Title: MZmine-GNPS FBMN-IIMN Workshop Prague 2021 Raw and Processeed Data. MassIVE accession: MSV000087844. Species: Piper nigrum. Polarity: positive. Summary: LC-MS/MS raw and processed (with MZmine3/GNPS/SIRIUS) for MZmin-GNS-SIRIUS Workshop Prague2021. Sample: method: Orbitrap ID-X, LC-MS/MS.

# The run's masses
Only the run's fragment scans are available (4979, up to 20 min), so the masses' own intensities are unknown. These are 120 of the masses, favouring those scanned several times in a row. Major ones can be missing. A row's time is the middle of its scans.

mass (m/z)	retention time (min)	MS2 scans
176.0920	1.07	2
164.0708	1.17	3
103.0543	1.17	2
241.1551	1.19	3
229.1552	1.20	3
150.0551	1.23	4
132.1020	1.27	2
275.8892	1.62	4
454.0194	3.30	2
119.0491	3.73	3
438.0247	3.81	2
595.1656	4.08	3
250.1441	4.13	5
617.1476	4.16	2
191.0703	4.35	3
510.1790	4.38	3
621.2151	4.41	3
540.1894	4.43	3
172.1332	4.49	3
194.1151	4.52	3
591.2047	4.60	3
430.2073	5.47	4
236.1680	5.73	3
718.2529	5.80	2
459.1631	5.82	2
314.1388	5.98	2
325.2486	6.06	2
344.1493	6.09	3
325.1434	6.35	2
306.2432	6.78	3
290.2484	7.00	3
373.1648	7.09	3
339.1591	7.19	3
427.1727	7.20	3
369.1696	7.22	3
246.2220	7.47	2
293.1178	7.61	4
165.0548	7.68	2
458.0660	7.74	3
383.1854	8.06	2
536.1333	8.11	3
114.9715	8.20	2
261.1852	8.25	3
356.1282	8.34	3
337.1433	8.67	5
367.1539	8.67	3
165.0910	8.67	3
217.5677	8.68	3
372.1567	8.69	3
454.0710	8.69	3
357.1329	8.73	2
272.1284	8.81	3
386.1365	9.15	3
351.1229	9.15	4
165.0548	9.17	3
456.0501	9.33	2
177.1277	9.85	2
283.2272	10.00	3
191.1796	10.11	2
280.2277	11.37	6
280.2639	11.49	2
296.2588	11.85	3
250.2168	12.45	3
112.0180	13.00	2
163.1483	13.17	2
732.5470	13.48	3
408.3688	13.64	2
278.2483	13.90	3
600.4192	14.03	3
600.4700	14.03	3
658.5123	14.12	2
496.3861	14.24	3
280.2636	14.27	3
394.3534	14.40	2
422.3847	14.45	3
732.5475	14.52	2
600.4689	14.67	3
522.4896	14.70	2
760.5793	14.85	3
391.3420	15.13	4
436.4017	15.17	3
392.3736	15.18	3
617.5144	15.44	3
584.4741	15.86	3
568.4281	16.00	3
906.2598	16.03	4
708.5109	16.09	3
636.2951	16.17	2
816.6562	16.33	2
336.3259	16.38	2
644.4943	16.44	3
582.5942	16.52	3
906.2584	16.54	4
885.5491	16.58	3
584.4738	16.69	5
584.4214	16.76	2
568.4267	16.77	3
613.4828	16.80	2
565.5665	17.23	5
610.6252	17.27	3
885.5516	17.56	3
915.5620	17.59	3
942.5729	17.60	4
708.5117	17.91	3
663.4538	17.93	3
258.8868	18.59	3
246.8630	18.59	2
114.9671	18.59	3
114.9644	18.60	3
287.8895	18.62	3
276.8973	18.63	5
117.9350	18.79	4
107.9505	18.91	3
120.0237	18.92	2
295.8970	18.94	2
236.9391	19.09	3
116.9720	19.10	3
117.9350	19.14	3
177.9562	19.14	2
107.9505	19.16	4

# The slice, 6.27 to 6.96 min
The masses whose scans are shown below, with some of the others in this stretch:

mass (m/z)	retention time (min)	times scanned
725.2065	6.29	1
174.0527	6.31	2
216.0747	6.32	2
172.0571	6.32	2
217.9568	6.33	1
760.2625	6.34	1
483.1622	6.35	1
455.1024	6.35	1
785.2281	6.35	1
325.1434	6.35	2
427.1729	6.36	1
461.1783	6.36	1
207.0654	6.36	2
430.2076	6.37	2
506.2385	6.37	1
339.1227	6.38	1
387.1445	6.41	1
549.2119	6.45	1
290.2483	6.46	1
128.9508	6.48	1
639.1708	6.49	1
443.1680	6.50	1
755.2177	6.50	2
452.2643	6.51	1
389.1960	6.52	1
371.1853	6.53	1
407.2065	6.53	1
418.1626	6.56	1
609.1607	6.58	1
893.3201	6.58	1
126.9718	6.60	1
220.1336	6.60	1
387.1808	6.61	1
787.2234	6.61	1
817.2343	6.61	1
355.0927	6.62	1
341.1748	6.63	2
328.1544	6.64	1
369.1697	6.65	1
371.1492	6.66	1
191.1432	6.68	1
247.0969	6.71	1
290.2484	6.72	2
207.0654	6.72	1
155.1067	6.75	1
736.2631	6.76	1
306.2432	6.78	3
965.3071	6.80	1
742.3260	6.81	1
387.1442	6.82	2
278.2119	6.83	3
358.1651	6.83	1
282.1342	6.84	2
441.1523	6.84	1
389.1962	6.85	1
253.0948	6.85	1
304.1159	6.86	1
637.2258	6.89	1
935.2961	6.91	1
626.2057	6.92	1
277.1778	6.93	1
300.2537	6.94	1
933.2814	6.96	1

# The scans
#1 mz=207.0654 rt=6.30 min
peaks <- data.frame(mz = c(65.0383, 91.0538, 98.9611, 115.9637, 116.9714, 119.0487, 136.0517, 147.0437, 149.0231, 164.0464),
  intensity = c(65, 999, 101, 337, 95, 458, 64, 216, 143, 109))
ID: Sinapic acid, COc1cc(C=CC(=O)O)cc(OC)c1O or a close isomer (C11H12O5, [M+H-H2O]+). (p = 0.94). Class: Cinnamic acids and derivatives.
Annotated peaks:
- 164.0464 C9H8O3+•
- 149.0231 C8H5O3+ (loss of C3H6O)
- 147.0437 C9H7O2+ (loss of C2H4O2)
- 119.0487 C8H7O+ (loss of C3H4O3)
- 91.0538 C7H7+
- 65.0383 C5H5+
Possible structures for C11H12O5 [M+H-H2O]+ (probability):
- Sinapic acid, COc1cc(C=CC(=O)O)cc(OC)c1O: 0.45
- none of these: 0.55

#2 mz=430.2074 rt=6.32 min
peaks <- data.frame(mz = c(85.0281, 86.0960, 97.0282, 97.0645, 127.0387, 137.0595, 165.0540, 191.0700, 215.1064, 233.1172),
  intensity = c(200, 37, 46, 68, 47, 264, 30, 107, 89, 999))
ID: Likely formula C20H28O9 ([M+NH4]+, ion C20H32NO9+). (p = 0.96).
Annotated peaks:
- 233.1172 C14H17O3+
- 215.1064 C14H15O2+
- 191.0700 C11H11O3+
- 137.0595 C8H9O2+
- 127.0387 C6H7O3+
- 97.0645 C6H9O+
- 97.0282 C5H5O2+
- 85.0281 C4H5O2+

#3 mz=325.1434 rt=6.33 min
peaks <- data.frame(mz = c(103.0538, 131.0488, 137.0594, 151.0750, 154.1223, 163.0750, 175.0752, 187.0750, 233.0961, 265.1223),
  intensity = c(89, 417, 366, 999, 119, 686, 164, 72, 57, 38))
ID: The ion is C20H21O4+. (p = 1.00).
Annotated peaks:
- 233.0961 C17H13O+ (loss of C3H8O3)
- 187.0750 C12H11O2+
- 175.0752 C11H11O2+
- 163.0750 C10H11O2+
- 151.0750 C9H11O2+
- 137.0594 C8H9O2+
- 131.0488 C9H7O+
- 103.0538 C8H7+

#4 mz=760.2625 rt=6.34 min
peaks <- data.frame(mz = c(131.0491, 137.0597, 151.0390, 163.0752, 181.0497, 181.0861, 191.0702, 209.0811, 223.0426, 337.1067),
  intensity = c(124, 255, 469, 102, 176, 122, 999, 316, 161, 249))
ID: Fragments with one fitting formula: 137.0597 C8H9O2+.

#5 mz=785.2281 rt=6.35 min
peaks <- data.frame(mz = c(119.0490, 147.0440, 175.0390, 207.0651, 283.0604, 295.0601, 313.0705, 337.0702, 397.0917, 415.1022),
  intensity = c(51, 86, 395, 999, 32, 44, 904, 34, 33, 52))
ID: The ion is C38H41O18+. (p = 1.00).
Annotated peaks:
- 415.1022 C21H19O9+
- 313.0705 C17H13O6+
- 295.0601 C17H11O5+
- 207.0651 C11H11O4+
- 175.0390 C10H7O3+
- 147.0440 C9H7O2+
- 119.0490 C8H7O+

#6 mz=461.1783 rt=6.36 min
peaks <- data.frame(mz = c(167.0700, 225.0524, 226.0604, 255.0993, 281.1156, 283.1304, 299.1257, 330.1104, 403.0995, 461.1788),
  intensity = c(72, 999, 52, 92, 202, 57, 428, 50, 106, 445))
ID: Fragments with one fitting formula: 167.0700 C9H11O3+.

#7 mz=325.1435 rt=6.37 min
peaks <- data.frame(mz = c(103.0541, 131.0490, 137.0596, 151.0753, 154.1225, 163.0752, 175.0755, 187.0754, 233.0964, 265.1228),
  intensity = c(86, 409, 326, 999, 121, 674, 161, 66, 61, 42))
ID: The ion is C20H21O4+. (p = 1.00).
Annotated peaks:
- 187.0754 C12H11O2+
- 175.0755 C11H11O2+
- 163.0752 C10H11O2+
- 151.0753 C9H11O2+
- 137.0596 C8H9O2+
- 131.0490 C9H7O+
- 103.0541 C8H7+

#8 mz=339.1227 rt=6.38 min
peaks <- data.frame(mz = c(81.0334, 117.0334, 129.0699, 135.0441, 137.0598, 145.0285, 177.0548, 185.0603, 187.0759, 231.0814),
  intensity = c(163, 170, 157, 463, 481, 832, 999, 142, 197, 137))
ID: The ion is C20H19O5+. (p = 1.00).
Annotated peaks:
- 177.0548 C10H9O3+
- 145.0285 C9H5O2+
- 137.0598 C8H9O2+
- 135.0441 C8H7O2+
- 129.0699 C10H9+
- 117.0334 C8H5O+
- 81.0334 C5H5O+

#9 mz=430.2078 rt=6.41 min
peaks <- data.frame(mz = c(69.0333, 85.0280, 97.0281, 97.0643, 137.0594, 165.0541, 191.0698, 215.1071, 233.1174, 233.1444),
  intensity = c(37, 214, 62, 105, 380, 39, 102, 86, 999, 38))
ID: Likely formula C20H28O9 ([M+NH4]+, ion C20H32NO9+). (p = 0.97).
Annotated peaks:
- 233.1174 C14H17O3+
- 191.0698 C11H11O3+
- 137.0594 C8H9O2+
- 97.0643 C6H9O+
- 97.0281 C5H5O2+
- 85.0280 C4H5O2+

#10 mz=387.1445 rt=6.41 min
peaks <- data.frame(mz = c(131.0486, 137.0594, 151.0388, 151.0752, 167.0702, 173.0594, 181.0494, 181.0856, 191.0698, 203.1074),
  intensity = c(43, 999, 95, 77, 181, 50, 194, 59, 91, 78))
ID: The ion is C21H23O7+. (p = 1.00).
Annotated peaks:
- 191.0698 C11H11O3+
- 181.0856 C10H13O3+
- 181.0494 C9H9O4+
- 173.0594 C11H9O2+
- 167.0702 C9H11O3+
- 151.0752 C9H11O2+
- 151.0388 C8H7O3+
- 137.0594 C8H9O2+
- 131.0486 C9H7O+

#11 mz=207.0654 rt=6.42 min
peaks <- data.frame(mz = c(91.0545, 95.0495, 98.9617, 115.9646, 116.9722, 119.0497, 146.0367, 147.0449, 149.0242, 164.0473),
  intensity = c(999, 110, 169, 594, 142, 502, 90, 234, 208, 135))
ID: The ion is C11H11O4+. (p = 1.00).
Annotated peaks:
- 119.0497 C8H7O+ (loss of C3H4O3)
- 95.0495 C6H7O+
- 91.0545 C7H7+

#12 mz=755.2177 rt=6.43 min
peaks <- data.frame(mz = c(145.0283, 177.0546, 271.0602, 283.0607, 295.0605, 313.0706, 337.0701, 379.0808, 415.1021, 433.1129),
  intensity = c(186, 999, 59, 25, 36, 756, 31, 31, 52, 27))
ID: Likely formula C37H38O17 ([M+H]+, ion C37H39O17+). (p = 0.99). Class: Flavonoids.
Annotated peaks:
- 415.1021 C21H19O9+
- 313.0706 C17H13O6+
- 271.0602 C15H11O5+
- 177.0546 C10H9O3+
- 145.0283 C9H5O2+
Possible structures for C37H38O17 [M+H]+ (probability):
- COc1cc(C=CC(=O)OCC2OC(c3c(O)cc4oc(-c5ccc(O)cc5)cc(=O)c4c3O)C(OC3OC(C)C(O)C(O)C3O)C(O)C2O)ccc1O (in silico): 0.09
- COc1cc(C=CC(=O)OCC2OC(c3c(O)cc(O)c4c(=O)cc(-c5ccc(O)cc5)oc34)C(OC3OC(C)C(O)C(O)C3O)C(O)C2O)ccc1O (in silico): 0.06
- none of these: 0.85

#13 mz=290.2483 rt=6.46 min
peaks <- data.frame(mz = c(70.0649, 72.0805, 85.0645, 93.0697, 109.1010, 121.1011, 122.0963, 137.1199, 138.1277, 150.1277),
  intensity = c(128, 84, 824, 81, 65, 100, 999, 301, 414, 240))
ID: Best ion formula, uncertain: C19H32NO+. (p = 0.66).
Annotated peaks:
- 150.1277 C10H16N+
- 138.1277 C9H16N+
- 122.0963 C8H12N+
- 121.1011 C9H13+
- 109.1010 C8H13+
- 93.0697 C7H9+
- 85.0645 C5H9O+
- 72.0805 C4H10N+
- 70.0649 C4H8N+

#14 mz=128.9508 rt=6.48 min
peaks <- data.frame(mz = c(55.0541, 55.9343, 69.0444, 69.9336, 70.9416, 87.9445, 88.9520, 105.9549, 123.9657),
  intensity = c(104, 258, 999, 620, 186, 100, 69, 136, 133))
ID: Unknown.

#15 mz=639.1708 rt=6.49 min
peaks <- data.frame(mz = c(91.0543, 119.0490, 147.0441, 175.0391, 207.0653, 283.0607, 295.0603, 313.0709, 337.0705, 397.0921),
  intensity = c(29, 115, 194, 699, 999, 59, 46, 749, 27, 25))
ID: The ion is C32H31O14+. (p = 1.00). Class: Flavonoids.
Annotated peaks:
- 313.0709 C17H13O6+
- 295.0603 C17H11O5+
- 207.0653 C11H11O4+
- 175.0391 C10H7O3+
- 147.0441 C9H7O2+
- 119.0490 C8H7O+

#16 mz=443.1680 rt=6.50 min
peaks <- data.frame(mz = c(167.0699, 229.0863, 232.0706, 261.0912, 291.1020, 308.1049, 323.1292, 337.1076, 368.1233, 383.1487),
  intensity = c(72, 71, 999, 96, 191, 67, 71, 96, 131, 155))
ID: Best ion formula, uncertain: C22H28NaO8+. (p = 0.87).
Annotated peaks:
- 383.1487 C22H23O6+
- 232.0706 C11H13NaO4+•
- 167.0699 C9H11O3+

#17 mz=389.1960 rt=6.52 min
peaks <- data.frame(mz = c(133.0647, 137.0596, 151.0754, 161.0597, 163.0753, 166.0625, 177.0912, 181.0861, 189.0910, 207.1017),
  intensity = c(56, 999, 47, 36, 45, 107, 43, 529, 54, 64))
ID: The ion is C22H29O6+. (p = 1.00).
Annotated peaks:
- 207.1017 C12H15O3+
- 189.0910 C12H13O2+
- 181.0861 C10H13O3+
- 177.0912 C11H13O2+
- 166.0625 C9H10O3+•
- 163.0753 C10H11O2+
- 151.0754 C9H11O2+
- 137.0596 C8H9O2+
- 133.0647 C9H9O+

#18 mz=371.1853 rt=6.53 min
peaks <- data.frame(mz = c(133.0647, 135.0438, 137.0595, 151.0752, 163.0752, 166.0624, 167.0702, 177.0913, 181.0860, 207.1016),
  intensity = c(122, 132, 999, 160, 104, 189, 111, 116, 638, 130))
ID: The ion is C22H27O5+. (p = 1.00).
Annotated peaks:
- 207.1016 C12H15O3+
- 181.0860 C10H13O3+
- 177.0913 C11H13O2+
- 167.0702 C9H11O3+
- 166.0624 C9H10O3+•
- 163.0752 C10H11O2+
- 151.0752 C9H11O2+
- 137.0595 C8H9O2+
- 135.0438 C8H7O2+
- 133.0647 C9H9O+

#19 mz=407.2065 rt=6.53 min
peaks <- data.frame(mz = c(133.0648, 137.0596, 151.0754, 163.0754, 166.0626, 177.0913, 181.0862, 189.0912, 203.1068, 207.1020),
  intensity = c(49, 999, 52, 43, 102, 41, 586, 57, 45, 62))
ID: Likely formula C22H30O7 ([M+H]+, ion C22H31O7+). (p = 1.00).
Annotated peaks:
- 203.1068 C13H15O2+
- 189.0912 C12H13O2+
- 181.0862 C10H13O3+
- 177.0913 C11H13O2+
- 166.0626 C9H10O3+•
- 163.0754 C10H11O2+
- 151.0754 C9H11O2+
- 137.0596 C8H9O2+
- 133.0648 C9H9O+
Possible structures for C22H30O7 [M+H]+ (probability):
- COc1cc(CC(CO)C(CO)Cc2cc(OC)c(OC)c(OC)c2)ccc1O (in silico): 0.22
- none of these: 0.78

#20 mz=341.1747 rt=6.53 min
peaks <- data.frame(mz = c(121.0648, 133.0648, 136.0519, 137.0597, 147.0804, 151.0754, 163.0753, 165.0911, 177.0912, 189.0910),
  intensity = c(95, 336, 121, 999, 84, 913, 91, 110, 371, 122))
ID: Level 3: related to the [M+H-2H2O]+ ion of Secoisolariciresinol, COc1cc(CC(CO)C(CO)Cc2ccc(O)c(OC)c2)ccc1O, with +CH2 (+14.0157 Da). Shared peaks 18, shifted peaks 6. That gives C21H25O4+. Suggests one more CH2 (methylated form or homolog). The formula is firmer than the structure.
Annotated peaks:
- 189.0910 C12H13O2+
- 177.0912 C11H13O2+
- 165.0911 C10H13O2+
- 163.0753 C10H11O2+
- 151.0754 C9H11O2+
- 147.0804 C10H11O+
- 137.0597 C8H9O2+
- 136.0519 C8H8O2+•
- 133.0648 C9H9O+
- 121.0648 C8H9O+

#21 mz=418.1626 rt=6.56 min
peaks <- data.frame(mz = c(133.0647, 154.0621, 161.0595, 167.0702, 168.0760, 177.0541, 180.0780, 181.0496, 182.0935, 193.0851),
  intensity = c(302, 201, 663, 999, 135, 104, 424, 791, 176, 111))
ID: Fragments with one fitting formula: 167.0702 C9H11O3+. Formula candidates: C18H29NO8P+ 0.19; C23H25NNaO5+ 0.16; C19H29ClNO7+ 0.10.

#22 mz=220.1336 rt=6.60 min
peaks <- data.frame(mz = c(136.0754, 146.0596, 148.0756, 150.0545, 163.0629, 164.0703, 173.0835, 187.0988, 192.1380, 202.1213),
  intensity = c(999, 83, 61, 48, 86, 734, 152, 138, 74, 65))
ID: Likely formula C13H17NO2 ([M+H]+, ion C13H18NO2+). (p = 0.84).
Annotated peaks:
- 202.1213 C13H16NO+ (loss of H2O)
- 192.1380 C12H18NO+ (loss of CO)
- 187.0988 C12H13NO+•
- 173.0835 C11H11NO+•
- 164.0703 C9H10NO2+ (loss of C4H8)
- 150.0545 C8H8NO2+ (loss of C5H10)
- 148.0756 C9H10NO+ (loss of C4H8O)
- 146.0596 C9H8NO+ (loss of C4H10O)
- 136.0754 C8H10NO+ (loss of C5H8O)

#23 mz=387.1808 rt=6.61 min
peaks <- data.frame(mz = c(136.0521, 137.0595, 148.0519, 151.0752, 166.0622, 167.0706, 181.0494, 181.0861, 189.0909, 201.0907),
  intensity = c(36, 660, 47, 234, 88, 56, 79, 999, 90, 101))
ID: Likely formula C22H26O6 ([M+H]+, ion C22H27O6+). (p = 0.76).
Annotated peaks:
- 201.0907 C13H13O2+
- 189.0909 C12H13O2+
- 181.0861 C10H13O3+
- 181.0494 C9H9O4+
- 167.0706 C9H11O3+
- 151.0752 C9H11O2+
- 137.0595 C8H9O2+

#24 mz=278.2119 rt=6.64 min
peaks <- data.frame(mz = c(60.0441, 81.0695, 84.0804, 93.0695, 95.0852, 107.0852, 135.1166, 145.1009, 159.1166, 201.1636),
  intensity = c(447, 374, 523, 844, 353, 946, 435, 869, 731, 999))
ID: The ion is C17H28NO2+. (p = 0.99).
Annotated peaks:
- 201.1636 C15H21+ (loss of C2H7NO2)
- 159.1166 C12H15+
- 145.1009 C11H13+
- 135.1166 C10H15+
- 107.0852 C8H11+
- 95.0852 C7H11+
- 93.0695 C7H9+
- 84.0804 C5H10N+
- 81.0695 C6H9+
- 60.0441 C2H6NO+

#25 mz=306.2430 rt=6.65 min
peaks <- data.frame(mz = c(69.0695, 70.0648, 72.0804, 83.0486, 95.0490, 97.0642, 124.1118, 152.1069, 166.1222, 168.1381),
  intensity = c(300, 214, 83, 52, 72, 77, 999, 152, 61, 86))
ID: The ion is C19H32NO2+. (p = 0.98).
Annotated peaks:
- 168.1381 C10H18NO+
- 166.1222 C10H16NO+
- 152.1069 C9H14NO+
- 124.1118 C8H14N+
- 97.0642 C6H9O+
- 95.0490 C6H7O+
- 83.0486 C5H7O+
- 72.0804 C4H10N+
- 70.0648 C4H8N+
- 69.0695 C5H9+

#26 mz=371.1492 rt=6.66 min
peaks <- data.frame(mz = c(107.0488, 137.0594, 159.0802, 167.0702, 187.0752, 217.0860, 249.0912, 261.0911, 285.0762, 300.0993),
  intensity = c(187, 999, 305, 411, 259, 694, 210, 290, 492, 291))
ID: Likely Medioresil, COc1cc(C2OCC3C(c4cc(OC)c(O)c(OC)c4)OCC23)ccc1O or a close isomer (C21H24O7, [M+H-H2O]+). (p = 0.86).
Annotated peaks:
- 300.0993 C17H16O5+•
- 261.0911 C18H13O2+
- 249.0912 C17H13O2+
- 217.0860 C13H13O3+
- 187.0752 C12H11O2+
- 167.0702 C9H11O3+
- 159.0802 C11H11O+
- 137.0594 C8H9O2+
- 107.0488 C7H7O+
Possible structures for C21H24O7 [M+H-H2O]+ (probability):
- Medioresil, COc1cc(C2OCC3C(c4cc(OC)c(O)c(OC)c4)OCC23)ccc1O: 0.40
- none of these: 0.60

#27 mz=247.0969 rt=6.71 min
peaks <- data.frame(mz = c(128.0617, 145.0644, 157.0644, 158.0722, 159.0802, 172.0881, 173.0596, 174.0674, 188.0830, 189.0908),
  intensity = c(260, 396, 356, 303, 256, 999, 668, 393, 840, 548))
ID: The ion is C14H15O4+. (p = 1.00).
Annotated peaks:
- 189.0908 C12H13O2+ (loss of C2H2O2)
- 188.0830 C12H12O2+•
- 174.0674 C11H10O2+•
- 173.0596 C11H9O2+ (loss of C3H6O2)
- 172.0881 C12H12O+•
- 159.0802 C11H11O+ (loss of C3H4O3)
- 158.0722 C11H10O+•
- 157.0644 C11H9O+ (loss of C3H6O3)
- 145.0644 C10H9O+
- 128.0617 C10H8+•

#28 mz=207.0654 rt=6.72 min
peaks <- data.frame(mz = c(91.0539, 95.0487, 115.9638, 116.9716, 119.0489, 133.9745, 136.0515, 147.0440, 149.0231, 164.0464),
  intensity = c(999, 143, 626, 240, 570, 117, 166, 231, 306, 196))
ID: The ion is C11H11O4+. (p = 1.00).
Annotated peaks:
- 164.0464 C9H8O3+•
- 149.0231 C8H5O3+ (loss of C3H6O)
- 147.0440 C9H7O2+ (loss of C2H4O2)
- 136.0515 C8H8O2+•
- 119.0489 C8H7O+ (loss of C3H4O3)
- 95.0487 C6H7O+
- 91.0539 C7H7+

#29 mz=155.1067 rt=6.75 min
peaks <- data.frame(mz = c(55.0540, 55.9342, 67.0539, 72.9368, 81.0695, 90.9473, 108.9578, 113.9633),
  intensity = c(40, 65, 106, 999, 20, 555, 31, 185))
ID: Likely formula C9H14O2 ([M+H]+, ion C9H15O2+). Some main peaks are unassigned, so the spectrum may be mixed.

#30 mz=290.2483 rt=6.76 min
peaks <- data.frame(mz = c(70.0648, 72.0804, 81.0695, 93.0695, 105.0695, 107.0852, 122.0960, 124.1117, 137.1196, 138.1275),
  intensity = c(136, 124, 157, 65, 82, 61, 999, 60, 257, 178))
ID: Best ion formula, uncertain: C19H32NO+. (p = 0.66).
Annotated peaks:
- 138.1275 C9H16N+
- 124.1117 C8H14N+
- 122.0960 C8H12N+
- 107.0852 C8H11+
- 105.0695 C8H9+
- 93.0695 C7H9+
- 81.0695 C6H9+
- 72.0804 C4H10N+
- 70.0648 C4H8N+

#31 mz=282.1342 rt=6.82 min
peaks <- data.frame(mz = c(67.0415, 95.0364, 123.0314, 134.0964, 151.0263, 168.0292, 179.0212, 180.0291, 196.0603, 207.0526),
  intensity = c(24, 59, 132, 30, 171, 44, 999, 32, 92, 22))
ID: Formula only (level 4): C14H19NO5, [M+H]+.
Annotated peaks:
- 196.0603 C9H10NO4+ (loss of C5H10O)
- 179.0212 C8H5NO4+•
- 168.0292 C7H6NO4+
- 151.0263 C7H5NO3+•
- 123.0314 C6H5NO2+•

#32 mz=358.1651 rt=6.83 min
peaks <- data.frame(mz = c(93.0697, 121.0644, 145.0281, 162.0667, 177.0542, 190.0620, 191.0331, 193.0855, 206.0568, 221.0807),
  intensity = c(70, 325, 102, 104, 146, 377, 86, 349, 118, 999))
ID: The ion is C20H24NO5+. (p = 1.00). Class: Cinnamic acids and derivatives.
Annotated peaks:
- 221.0807 C12H13O4+
- 206.0568 C11H10O4+•
- 193.0855 C11H13O3+
- 191.0331 C10H7O4+
- 190.0620 C11H10O3+•
- 177.0542 C10H9O3+
- 162.0667 C10H10O2+•
- 145.0281 C9H5O2+
- 121.0644 C8H9O+
- 93.0697 C7H9+

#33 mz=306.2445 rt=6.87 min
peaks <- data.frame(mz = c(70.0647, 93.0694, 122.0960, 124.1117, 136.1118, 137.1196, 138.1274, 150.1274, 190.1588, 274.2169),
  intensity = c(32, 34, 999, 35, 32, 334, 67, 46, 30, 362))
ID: The ion is C19H32NO2+. (p = 1.00).
Annotated peaks:
- 150.1274 C10H16N+
- 138.1274 C9H16N+
- 122.0960 C8H12N+

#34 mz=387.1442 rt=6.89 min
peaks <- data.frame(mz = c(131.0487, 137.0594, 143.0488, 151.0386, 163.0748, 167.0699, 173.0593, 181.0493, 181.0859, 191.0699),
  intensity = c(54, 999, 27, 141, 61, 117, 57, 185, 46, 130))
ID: The ion is C21H23O7+. (p = 1.00).
Annotated peaks:
- 191.0699 C11H11O3+
- 181.0859 C10H13O3+
- 181.0493 C9H9O4+
- 173.0593 C11H9O2+
- 167.0699 C9H11O3+
- 163.0748 C10H11O2+
- 151.0386 C8H7O3+
- 137.0594 C8H9O2+
- 131.0487 C9H7O+

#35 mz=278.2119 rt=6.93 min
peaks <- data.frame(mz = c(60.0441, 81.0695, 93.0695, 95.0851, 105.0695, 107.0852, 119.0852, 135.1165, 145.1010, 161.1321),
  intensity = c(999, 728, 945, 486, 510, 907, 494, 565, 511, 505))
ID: The ion is C17H28NO2+. (p = 0.99).
Annotated peaks:
- 161.1321 C12H17+
- 145.1010 C11H13+
- 135.1165 C10H15+
- 119.0852 C9H11+
- 107.0852 C8H11+
- 105.0695 C8H9+
- 95.0851 C7H11+
- 93.0695 C7H9+
- 81.0695 C6H9+
- 60.0441 C2H6NO+

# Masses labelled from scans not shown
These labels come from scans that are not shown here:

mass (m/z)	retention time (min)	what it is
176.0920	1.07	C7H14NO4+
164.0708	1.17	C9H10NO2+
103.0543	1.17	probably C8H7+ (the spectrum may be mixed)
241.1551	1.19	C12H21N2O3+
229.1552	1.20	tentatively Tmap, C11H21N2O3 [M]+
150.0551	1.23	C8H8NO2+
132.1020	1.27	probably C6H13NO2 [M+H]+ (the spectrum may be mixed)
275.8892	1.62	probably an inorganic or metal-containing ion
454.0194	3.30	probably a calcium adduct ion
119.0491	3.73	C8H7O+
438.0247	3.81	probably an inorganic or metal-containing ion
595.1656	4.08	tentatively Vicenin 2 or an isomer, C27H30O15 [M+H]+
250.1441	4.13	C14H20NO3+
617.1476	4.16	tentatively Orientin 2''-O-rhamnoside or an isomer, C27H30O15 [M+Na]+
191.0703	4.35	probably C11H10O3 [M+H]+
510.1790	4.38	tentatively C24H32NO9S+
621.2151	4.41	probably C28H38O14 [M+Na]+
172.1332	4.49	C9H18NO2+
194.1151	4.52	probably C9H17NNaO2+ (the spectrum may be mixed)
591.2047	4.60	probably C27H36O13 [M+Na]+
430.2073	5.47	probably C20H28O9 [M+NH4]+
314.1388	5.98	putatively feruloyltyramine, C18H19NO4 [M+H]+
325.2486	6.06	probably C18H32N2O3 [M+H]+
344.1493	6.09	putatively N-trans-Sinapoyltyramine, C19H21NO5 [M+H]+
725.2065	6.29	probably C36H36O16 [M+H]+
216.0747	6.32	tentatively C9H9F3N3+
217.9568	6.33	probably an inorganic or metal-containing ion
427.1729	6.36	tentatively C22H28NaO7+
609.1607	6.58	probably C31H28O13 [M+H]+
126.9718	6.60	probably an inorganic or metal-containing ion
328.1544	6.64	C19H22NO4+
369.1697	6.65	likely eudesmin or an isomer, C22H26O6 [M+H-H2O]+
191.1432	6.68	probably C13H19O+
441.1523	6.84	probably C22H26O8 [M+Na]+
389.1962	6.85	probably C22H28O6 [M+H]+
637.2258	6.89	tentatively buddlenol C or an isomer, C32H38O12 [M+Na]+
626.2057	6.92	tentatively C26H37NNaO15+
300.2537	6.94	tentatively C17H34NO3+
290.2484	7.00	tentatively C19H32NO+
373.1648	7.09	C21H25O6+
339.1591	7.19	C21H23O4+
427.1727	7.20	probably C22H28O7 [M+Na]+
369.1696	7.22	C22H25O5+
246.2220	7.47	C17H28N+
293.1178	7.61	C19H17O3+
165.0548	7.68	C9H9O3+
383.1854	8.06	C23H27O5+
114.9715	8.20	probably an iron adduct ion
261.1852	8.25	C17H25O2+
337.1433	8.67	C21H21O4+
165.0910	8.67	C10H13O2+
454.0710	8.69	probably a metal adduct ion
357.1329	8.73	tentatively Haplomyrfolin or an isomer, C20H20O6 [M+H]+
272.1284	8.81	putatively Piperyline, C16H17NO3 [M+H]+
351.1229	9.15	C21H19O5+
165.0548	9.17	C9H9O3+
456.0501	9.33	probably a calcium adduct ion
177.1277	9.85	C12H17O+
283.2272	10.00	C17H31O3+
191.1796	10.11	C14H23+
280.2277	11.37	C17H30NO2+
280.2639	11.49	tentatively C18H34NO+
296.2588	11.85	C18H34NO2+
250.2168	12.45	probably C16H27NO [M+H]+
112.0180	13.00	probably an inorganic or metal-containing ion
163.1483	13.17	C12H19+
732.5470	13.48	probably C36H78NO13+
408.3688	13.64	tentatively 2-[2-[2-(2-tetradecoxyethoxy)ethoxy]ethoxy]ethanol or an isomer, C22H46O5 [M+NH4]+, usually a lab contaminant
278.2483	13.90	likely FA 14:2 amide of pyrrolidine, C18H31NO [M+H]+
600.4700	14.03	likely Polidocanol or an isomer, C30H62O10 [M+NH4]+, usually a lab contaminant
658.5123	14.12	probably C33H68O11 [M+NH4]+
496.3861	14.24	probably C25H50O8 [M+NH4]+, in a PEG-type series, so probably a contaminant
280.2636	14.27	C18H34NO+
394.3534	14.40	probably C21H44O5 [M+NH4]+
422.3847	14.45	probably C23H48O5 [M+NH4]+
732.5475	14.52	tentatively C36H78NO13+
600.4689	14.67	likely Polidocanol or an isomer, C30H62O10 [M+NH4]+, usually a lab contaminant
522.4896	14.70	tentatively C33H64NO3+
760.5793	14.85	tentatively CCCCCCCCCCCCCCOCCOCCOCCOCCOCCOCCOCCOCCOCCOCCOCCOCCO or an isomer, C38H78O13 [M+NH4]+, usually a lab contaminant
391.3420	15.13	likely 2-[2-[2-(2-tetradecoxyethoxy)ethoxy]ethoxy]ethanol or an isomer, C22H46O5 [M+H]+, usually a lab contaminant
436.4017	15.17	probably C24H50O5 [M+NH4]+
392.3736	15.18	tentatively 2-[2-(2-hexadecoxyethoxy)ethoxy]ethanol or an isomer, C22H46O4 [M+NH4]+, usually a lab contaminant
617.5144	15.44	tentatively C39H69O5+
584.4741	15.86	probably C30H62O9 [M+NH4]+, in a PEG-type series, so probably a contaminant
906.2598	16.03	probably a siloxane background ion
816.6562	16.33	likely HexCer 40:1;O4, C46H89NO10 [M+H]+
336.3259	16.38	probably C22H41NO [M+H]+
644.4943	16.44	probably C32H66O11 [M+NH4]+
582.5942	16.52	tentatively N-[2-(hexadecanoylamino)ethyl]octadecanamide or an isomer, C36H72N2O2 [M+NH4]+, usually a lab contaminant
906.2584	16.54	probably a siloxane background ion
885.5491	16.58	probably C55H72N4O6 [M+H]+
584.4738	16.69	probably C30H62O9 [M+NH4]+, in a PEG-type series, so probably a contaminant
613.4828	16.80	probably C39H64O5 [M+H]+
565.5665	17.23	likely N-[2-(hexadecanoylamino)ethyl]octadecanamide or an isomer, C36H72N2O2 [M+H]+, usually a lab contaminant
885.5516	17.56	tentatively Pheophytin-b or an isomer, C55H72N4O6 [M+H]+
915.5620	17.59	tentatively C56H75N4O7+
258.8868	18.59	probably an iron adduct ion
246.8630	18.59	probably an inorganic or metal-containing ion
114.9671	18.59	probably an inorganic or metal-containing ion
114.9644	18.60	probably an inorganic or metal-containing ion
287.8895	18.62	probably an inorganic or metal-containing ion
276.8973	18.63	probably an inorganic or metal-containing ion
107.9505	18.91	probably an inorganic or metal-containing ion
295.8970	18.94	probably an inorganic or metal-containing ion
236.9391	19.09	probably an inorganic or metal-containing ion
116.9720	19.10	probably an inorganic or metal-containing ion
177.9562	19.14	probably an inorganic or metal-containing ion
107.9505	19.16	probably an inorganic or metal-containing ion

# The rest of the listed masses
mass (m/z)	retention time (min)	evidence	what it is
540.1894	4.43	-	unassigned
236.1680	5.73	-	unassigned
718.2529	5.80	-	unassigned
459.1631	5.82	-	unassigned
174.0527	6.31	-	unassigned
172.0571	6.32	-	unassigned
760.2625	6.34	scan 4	unassigned
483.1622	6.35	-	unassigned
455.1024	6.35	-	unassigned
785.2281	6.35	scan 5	C38H41O18+
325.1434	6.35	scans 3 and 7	C20H21O4+
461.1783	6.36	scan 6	unassigned
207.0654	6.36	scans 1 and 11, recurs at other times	Sinapic acid or an isomer, C11H12O5 [M+H-H2O]+ (perhaps background, or a peak's tail)
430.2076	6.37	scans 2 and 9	probably C20H28O9 [M+NH4]+
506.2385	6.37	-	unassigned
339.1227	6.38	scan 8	C20H19O5+
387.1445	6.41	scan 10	C21H23O7+
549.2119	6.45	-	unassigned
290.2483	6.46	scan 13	tentatively C19H32NO+
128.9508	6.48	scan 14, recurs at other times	unassigned (perhaps background, or a peak's tail)
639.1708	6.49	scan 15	C32H31O14+
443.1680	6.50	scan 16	tentatively C22H28NaO8+
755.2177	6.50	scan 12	probably C37H38O17 [M+H]+
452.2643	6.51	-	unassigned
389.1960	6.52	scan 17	C22H29O6+
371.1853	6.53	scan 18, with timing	probably [M+H-2H2O]+ of the molecule that gives 407.2065 (C22H30O7)
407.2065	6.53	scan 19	probably C22H30O7 [M+H]+
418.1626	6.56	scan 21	unassigned
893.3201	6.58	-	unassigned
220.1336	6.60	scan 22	probably C13H17NO2 [M+H]+
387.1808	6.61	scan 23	probably C22H26O6 [M+H]+
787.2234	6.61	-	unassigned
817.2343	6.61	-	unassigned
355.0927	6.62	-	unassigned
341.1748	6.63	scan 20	C21H25O4+
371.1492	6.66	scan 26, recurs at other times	likely Medioresil or an isomer, C21H24O7 [M+H-H2O]+ (perhaps background, or a peak's tail)
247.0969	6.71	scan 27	C14H15O4+
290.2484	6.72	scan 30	tentatively C19H32NO+
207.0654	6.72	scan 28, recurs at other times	C11H11O4+ (perhaps background, or a peak's tail)
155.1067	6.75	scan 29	probably C9H14O2 [M+H]+ (the spectrum may be mixed)
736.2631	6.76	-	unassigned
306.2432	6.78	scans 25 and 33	C19H32NO2+
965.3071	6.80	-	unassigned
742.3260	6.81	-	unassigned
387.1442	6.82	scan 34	C21H23O7+
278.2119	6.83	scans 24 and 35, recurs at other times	C17H28NO2+ (perhaps background, or a peak's tail)
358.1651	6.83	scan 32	C20H24NO5+
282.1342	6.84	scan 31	probably C14H19NO5 [M+H]+
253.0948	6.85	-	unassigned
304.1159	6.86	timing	probably [M+Na]+ of the molecule that gives 282.1342 (C14H19NO5)
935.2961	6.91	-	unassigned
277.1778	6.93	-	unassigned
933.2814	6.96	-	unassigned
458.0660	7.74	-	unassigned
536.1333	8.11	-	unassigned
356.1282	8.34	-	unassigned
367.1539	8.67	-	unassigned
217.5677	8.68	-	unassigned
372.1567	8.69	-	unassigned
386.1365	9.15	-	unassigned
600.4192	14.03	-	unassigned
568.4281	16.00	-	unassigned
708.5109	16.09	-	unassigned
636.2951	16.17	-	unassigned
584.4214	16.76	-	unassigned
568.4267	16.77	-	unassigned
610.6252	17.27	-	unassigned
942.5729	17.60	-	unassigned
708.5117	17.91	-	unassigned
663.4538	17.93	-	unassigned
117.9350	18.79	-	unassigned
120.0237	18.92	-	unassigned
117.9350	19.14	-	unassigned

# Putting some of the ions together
- At 6.53 min, 2 masses probably come from one molecule, C22H30O7: 407.2065 [M+H]+ and 371.1853 [M+H-2H2O]+.
- At 6.84 min, 2 masses probably come from one molecule, C14H19NO5: 282.1342 [M+H]+ and 304.1159 [M+Na]+.